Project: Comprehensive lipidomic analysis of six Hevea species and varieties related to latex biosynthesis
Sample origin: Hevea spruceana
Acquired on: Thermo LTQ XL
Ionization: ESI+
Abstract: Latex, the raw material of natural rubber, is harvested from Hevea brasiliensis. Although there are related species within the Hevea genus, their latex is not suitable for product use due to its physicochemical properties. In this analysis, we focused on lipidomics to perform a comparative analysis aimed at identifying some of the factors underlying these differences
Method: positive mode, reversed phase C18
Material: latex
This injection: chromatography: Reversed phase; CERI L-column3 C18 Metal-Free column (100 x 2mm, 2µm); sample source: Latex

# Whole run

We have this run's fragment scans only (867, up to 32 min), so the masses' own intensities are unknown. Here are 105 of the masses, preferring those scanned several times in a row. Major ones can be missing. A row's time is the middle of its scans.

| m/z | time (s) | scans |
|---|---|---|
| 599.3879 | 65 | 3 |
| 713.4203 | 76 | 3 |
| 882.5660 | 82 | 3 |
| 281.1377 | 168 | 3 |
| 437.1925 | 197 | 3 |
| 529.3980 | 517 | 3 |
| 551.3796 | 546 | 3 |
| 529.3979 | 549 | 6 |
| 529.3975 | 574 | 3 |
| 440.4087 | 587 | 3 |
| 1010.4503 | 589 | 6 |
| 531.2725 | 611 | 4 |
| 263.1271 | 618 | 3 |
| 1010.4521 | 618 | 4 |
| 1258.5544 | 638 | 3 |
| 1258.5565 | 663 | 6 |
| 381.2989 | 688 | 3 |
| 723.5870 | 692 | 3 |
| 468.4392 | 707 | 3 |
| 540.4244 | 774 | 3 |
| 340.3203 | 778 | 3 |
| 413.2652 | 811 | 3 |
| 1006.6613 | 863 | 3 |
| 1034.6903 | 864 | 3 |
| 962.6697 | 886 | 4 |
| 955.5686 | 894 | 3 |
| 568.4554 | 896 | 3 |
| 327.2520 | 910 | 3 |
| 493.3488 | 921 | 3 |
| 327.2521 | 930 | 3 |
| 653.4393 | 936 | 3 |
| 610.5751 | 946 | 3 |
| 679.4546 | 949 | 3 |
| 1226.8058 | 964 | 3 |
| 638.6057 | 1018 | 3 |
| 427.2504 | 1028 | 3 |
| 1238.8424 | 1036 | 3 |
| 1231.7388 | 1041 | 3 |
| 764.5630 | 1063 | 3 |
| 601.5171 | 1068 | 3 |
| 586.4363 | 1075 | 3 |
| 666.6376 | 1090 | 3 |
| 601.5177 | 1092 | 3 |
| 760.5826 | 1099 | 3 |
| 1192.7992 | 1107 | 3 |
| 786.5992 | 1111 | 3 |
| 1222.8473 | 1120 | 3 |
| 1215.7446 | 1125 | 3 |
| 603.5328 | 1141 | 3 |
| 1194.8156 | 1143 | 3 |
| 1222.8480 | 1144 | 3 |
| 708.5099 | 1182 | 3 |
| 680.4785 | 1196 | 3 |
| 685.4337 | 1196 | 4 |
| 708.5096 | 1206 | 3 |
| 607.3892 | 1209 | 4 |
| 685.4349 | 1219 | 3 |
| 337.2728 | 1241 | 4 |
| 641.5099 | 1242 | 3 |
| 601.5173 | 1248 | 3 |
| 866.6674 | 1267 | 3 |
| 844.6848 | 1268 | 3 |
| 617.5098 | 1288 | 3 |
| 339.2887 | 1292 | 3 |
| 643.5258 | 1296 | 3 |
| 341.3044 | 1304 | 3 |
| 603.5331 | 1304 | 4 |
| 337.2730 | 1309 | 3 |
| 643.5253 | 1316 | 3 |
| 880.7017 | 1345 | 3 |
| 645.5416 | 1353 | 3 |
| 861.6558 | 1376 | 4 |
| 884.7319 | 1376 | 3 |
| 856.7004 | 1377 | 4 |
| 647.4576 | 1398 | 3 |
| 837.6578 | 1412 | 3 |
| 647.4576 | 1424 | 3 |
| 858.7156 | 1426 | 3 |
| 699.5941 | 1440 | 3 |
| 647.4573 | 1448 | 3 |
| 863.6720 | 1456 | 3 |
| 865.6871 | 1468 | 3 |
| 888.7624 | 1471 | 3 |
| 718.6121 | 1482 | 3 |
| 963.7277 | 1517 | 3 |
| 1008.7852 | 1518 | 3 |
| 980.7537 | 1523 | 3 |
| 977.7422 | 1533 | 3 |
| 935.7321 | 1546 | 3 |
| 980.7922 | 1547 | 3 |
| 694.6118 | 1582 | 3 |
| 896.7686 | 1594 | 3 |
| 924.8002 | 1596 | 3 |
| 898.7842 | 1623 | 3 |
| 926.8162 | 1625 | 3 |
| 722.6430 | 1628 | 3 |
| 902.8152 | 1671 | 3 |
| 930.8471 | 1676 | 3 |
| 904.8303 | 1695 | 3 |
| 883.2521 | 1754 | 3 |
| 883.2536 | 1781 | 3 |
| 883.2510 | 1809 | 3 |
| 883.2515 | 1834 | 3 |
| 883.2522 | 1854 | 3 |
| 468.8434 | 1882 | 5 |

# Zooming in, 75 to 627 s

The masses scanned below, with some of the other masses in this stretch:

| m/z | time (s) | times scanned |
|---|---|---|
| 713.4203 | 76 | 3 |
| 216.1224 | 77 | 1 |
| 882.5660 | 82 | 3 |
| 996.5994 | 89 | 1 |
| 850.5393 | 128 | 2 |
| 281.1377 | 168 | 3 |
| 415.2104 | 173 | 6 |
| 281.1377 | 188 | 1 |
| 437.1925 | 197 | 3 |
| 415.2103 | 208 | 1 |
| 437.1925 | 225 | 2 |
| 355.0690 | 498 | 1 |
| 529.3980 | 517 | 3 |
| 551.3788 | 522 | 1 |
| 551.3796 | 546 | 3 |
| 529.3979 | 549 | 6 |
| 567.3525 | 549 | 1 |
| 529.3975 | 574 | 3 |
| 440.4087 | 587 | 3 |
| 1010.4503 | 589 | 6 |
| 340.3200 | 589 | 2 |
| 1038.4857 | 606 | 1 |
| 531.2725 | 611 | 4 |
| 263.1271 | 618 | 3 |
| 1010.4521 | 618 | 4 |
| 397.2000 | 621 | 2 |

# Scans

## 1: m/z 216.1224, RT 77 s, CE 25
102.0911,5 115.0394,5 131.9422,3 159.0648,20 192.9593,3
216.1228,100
Ion formula C10H18NO4+; adduct and structure open. (p = 0.98).
Assigned peaks:
  m/z 102.0911 C5H12NO+
  m/z 115.0394 C5H7O3+
  m/z 159.0648 C7H11O4+ loss of C3H7N
  m/z 216.1228 precursor

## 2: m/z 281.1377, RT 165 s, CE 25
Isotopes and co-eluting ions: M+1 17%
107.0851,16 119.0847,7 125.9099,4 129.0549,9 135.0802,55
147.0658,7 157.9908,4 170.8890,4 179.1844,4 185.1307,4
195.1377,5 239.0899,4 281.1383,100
Ion formula C15H21O5+; adduct and structure open. (p = 0.99).
Possible structures for C15H22O6 [M+H-H2O]+ (probability):
  Cc1ccc(C2OC(CO)C(O)C(C(O)CO)O2)cc1C (10%)
  Cc1ccc(C2OCC(O)C(C(O)C(O)CO)O2)cc1C (5%)
  something else (85%)
Assigned peaks:
  m/z 107.0851 C8H11+
  m/z 119.0847 C9H11+
  m/z 129.0549 C6H9O3+
  m/z 135.0802 C9H11O+
  m/z 185.1307 C14H17+ loss of CH4O5
  m/z 195.1377 C12H19O2+ loss of C3H2O3
  m/z 239.0899 C12H15O5+ loss of C3H6
  m/z 281.1383 precursor

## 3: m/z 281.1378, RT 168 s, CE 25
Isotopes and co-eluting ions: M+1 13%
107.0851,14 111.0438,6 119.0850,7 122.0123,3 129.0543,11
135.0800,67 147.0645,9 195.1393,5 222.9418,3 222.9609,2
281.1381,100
Ion formula C15H21O5+; adduct and structure open. (p = 0.99).
Possible structures for C15H22O6 [M+H-H2O]+ (probability):
  Cc1ccc(C2OC(CO)C(O)C(C(O)CO)O2)cc1C (10%)
  Cc1ccc(C2OCC(O)C(C(O)C(O)CO)O2)cc1C (5%)
  something else (85%)
Assigned peaks:
  m/z 107.0851 C8H11+
  m/z 111.0438 C6H7O2+
  m/z 119.0850 C9H11+
  m/z 129.0543 C6H9O3+
  m/z 135.0800 C9H11O+
  m/z 147.0645 C6H11O4+
  m/z 281.1381 precursor

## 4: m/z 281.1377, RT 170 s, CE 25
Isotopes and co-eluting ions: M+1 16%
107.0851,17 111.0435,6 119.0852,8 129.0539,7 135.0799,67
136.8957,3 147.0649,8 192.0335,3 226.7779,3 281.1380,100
Ion formula C15H21O5+; adduct and structure open. (p = 0.99).
Possible structures for C15H22O6 [M+H-H2O]+ (probability):
  Cc1ccc(C2OC(CO)C(O)C(C(O)CO)O2)cc1C (10%)
  Cc1ccc(C2OCC(O)C(C(O)C(O)CO)O2)cc1C (5%)
  something else (85%)
Assigned peaks:
  m/z 107.0851 C8H11+
  m/z 111.0435 C6H7O2+
  m/z 119.0852 C9H11+
  m/z 129.0539 C6H9O3+
  m/z 135.0799 C9H11O+
  m/z 147.0649 C6H11O4+
  m/z 281.1380 precursor

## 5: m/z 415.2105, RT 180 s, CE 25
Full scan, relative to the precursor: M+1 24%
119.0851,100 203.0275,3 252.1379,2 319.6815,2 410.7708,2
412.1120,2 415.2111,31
Tentative composition C24H31O6+. (p = 0.71).
Possible structures for C24H32O7 [M+H-H2O]+ (probability):
  Schizandrin, COc1cc2c(c(OC)c1OC)-c1c(cc(OC)c(OC)c1OC)CC(C)(O)C(C)C2 (47%)
  something else (53%)
Assigned peaks:
  m/z 119.0851 C9H11+
  m/z 415.2111 precursor

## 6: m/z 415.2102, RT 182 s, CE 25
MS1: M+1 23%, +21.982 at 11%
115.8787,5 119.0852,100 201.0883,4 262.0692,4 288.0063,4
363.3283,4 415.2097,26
Tentative composition C24H31O6+. This scan alone may not settle the call. (p = 0.81).
Possible structures (probability):
  Schizandrin, COc1cc2c(c(OC)c1OC)-c1c(cc(OC)c(OC)c1OC)CC(C)(O)C(C)C2 as [M+H-H2O]+ (27%)
  Dimethyldibenzylidene sorbitol, Cc1ccc(C2OC3COC(c4ccc(C)c(C)c4)OC3C(C(O)CO)O2)cc1C as [M+H]+ (4%)
  something else (69%)
Assigned peaks:
  m/z 119.0852 C9H11+
  m/z 415.2097 precursor

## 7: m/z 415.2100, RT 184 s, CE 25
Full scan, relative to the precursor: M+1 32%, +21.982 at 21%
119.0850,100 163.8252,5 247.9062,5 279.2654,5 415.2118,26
Tentative composition C24H31O6+. This scan alone may not settle the call. (p = 0.79).
Possible structures (probability):
  Schizandrin, COc1cc2c(c(OC)c1OC)-c1c(cc(OC)c(OC)c1OC)CC(C)(O)C(C)C2 as [M+H-H2O]+ (34%)
  Dimethyldibenzylidene sorbitol, Cc1ccc(C2OC3COC(c4ccc(C)c(C)c4)OC3C(C(O)CO)O2)cc1C as [M+H]+ (3%)
  something else (63%)
Assigned peaks:
  m/z 119.0850 C9H11+
  m/z 415.2118 precursor

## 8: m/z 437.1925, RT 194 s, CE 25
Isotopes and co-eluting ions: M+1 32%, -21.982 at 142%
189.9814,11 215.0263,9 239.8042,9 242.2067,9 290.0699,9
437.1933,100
Tentative composition C24H30NaO6+. This ion alone may not settle the call.

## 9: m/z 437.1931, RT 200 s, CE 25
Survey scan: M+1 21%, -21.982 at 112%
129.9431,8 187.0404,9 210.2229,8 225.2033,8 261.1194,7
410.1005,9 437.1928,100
Tentative composition C24H30NaO6+. This ion alone may not settle the call.

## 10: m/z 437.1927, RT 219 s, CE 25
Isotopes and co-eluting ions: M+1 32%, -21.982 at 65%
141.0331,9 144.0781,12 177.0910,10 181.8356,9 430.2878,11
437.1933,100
Ion formula C24H30NaO6+; adduct and structure open. This ion alone may not settle the call. (p = 0.92).
Assigned peaks:
  m/z 177.0910 C11H13O2+
  m/z 437.1933 precursor

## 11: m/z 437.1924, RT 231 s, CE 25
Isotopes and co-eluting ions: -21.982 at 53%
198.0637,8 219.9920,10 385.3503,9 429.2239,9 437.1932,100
Tentative composition C24H30NaO6+. This ion alone may not settle the call.

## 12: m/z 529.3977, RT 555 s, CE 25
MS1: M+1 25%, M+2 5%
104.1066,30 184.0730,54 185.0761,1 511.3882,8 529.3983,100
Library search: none. Ranked ion formulas (unconfirmed): C25H58N2O7P+, score 0.09.

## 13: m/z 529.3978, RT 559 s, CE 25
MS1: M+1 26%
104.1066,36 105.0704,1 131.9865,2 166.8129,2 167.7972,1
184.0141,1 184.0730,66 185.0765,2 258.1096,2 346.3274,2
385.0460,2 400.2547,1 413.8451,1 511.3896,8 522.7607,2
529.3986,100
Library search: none. Ranked ion formulas (unconfirmed): C25H58N2O7P+, score 0.09.

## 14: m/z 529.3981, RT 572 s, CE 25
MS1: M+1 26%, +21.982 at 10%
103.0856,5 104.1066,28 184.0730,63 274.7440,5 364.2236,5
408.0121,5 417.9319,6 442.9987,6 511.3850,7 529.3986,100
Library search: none. Ranked ion formulas (unconfirmed): C25H58N2O7P+, score 0.39. Neutral losses: H2O to 511.3850.

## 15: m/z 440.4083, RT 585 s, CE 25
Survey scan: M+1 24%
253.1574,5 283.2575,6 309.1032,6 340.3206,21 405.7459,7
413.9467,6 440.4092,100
Tentative composition C27H54NO3+. This scan alone may not settle the call.

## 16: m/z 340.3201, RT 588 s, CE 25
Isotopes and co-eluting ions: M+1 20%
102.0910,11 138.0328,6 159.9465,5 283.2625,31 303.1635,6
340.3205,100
Ion formula C21H42NO2+; adduct and structure open. (p = 0.93).
Assigned peaks:
  m/z 102.0910 C5H12NO+
  m/z 283.2625 C18H35O2+ loss of C3H7N
  m/z 340.3205 precursor

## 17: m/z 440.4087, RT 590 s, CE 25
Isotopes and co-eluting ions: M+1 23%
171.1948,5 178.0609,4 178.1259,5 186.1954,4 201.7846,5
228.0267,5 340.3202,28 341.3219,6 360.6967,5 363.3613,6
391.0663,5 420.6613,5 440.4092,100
Tentative composition C27H54NO3+. This scan alone may not settle the call.

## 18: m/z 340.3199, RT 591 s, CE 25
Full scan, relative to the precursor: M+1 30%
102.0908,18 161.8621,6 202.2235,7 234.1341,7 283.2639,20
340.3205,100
Tentative composition C21H42NO2+. This scan alone may not settle the call.

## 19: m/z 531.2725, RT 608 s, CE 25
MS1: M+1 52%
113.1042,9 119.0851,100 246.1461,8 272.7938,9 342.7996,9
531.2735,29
Tentative composition C33H39O6+. This scan alone may not settle the call. (p = 0.78).
Assigned peaks:
  m/z 119.0851 C9H11+
  m/z 531.2735 precursor

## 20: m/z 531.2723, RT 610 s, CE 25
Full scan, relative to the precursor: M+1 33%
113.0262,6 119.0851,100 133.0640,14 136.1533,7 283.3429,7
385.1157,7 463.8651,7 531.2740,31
Tentative composition C33H39O6+. This scan alone may not settle the call. (p = 0.78).
Assigned peaks:
  m/z 119.0851 C9H11+
  m/z 133.0640 C9H9O+
  m/z 531.2740 precursor

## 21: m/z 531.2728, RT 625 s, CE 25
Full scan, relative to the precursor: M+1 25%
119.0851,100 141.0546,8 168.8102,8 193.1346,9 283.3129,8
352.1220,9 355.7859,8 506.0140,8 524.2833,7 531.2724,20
Tentative composition C33H39O6+. This scan alone may not settle the call. (p = 0.69).
Assigned peaks:
  m/z 119.0851 C9H11+
  m/z 141.0546 C7H9O3+
  m/z 531.2724 precursor

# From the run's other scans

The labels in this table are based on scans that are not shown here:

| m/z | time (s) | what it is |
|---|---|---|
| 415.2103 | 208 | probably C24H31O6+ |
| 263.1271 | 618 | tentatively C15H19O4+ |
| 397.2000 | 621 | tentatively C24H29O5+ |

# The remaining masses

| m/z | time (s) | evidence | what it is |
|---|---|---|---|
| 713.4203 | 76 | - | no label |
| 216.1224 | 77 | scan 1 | C10H18NO4+ |
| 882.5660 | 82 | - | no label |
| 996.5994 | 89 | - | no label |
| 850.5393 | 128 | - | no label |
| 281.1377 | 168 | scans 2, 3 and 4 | C15H21O5+ |
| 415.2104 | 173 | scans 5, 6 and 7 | tentatively C24H31O6+ |
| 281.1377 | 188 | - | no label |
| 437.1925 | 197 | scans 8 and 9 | tentatively C24H30NaO6+ |
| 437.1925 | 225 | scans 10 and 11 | probably C24H30NaO6+ |
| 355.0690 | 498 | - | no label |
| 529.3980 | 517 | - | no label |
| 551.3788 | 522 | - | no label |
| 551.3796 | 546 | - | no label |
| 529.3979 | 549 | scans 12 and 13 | no label |
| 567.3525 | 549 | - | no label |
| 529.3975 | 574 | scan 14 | no label |
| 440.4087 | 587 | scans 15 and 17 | tentatively C27H54NO3+ |
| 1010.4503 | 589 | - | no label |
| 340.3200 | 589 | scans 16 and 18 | C21H42NO2+ |
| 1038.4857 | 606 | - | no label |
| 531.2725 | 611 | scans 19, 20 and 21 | tentatively C33H39O6+ |
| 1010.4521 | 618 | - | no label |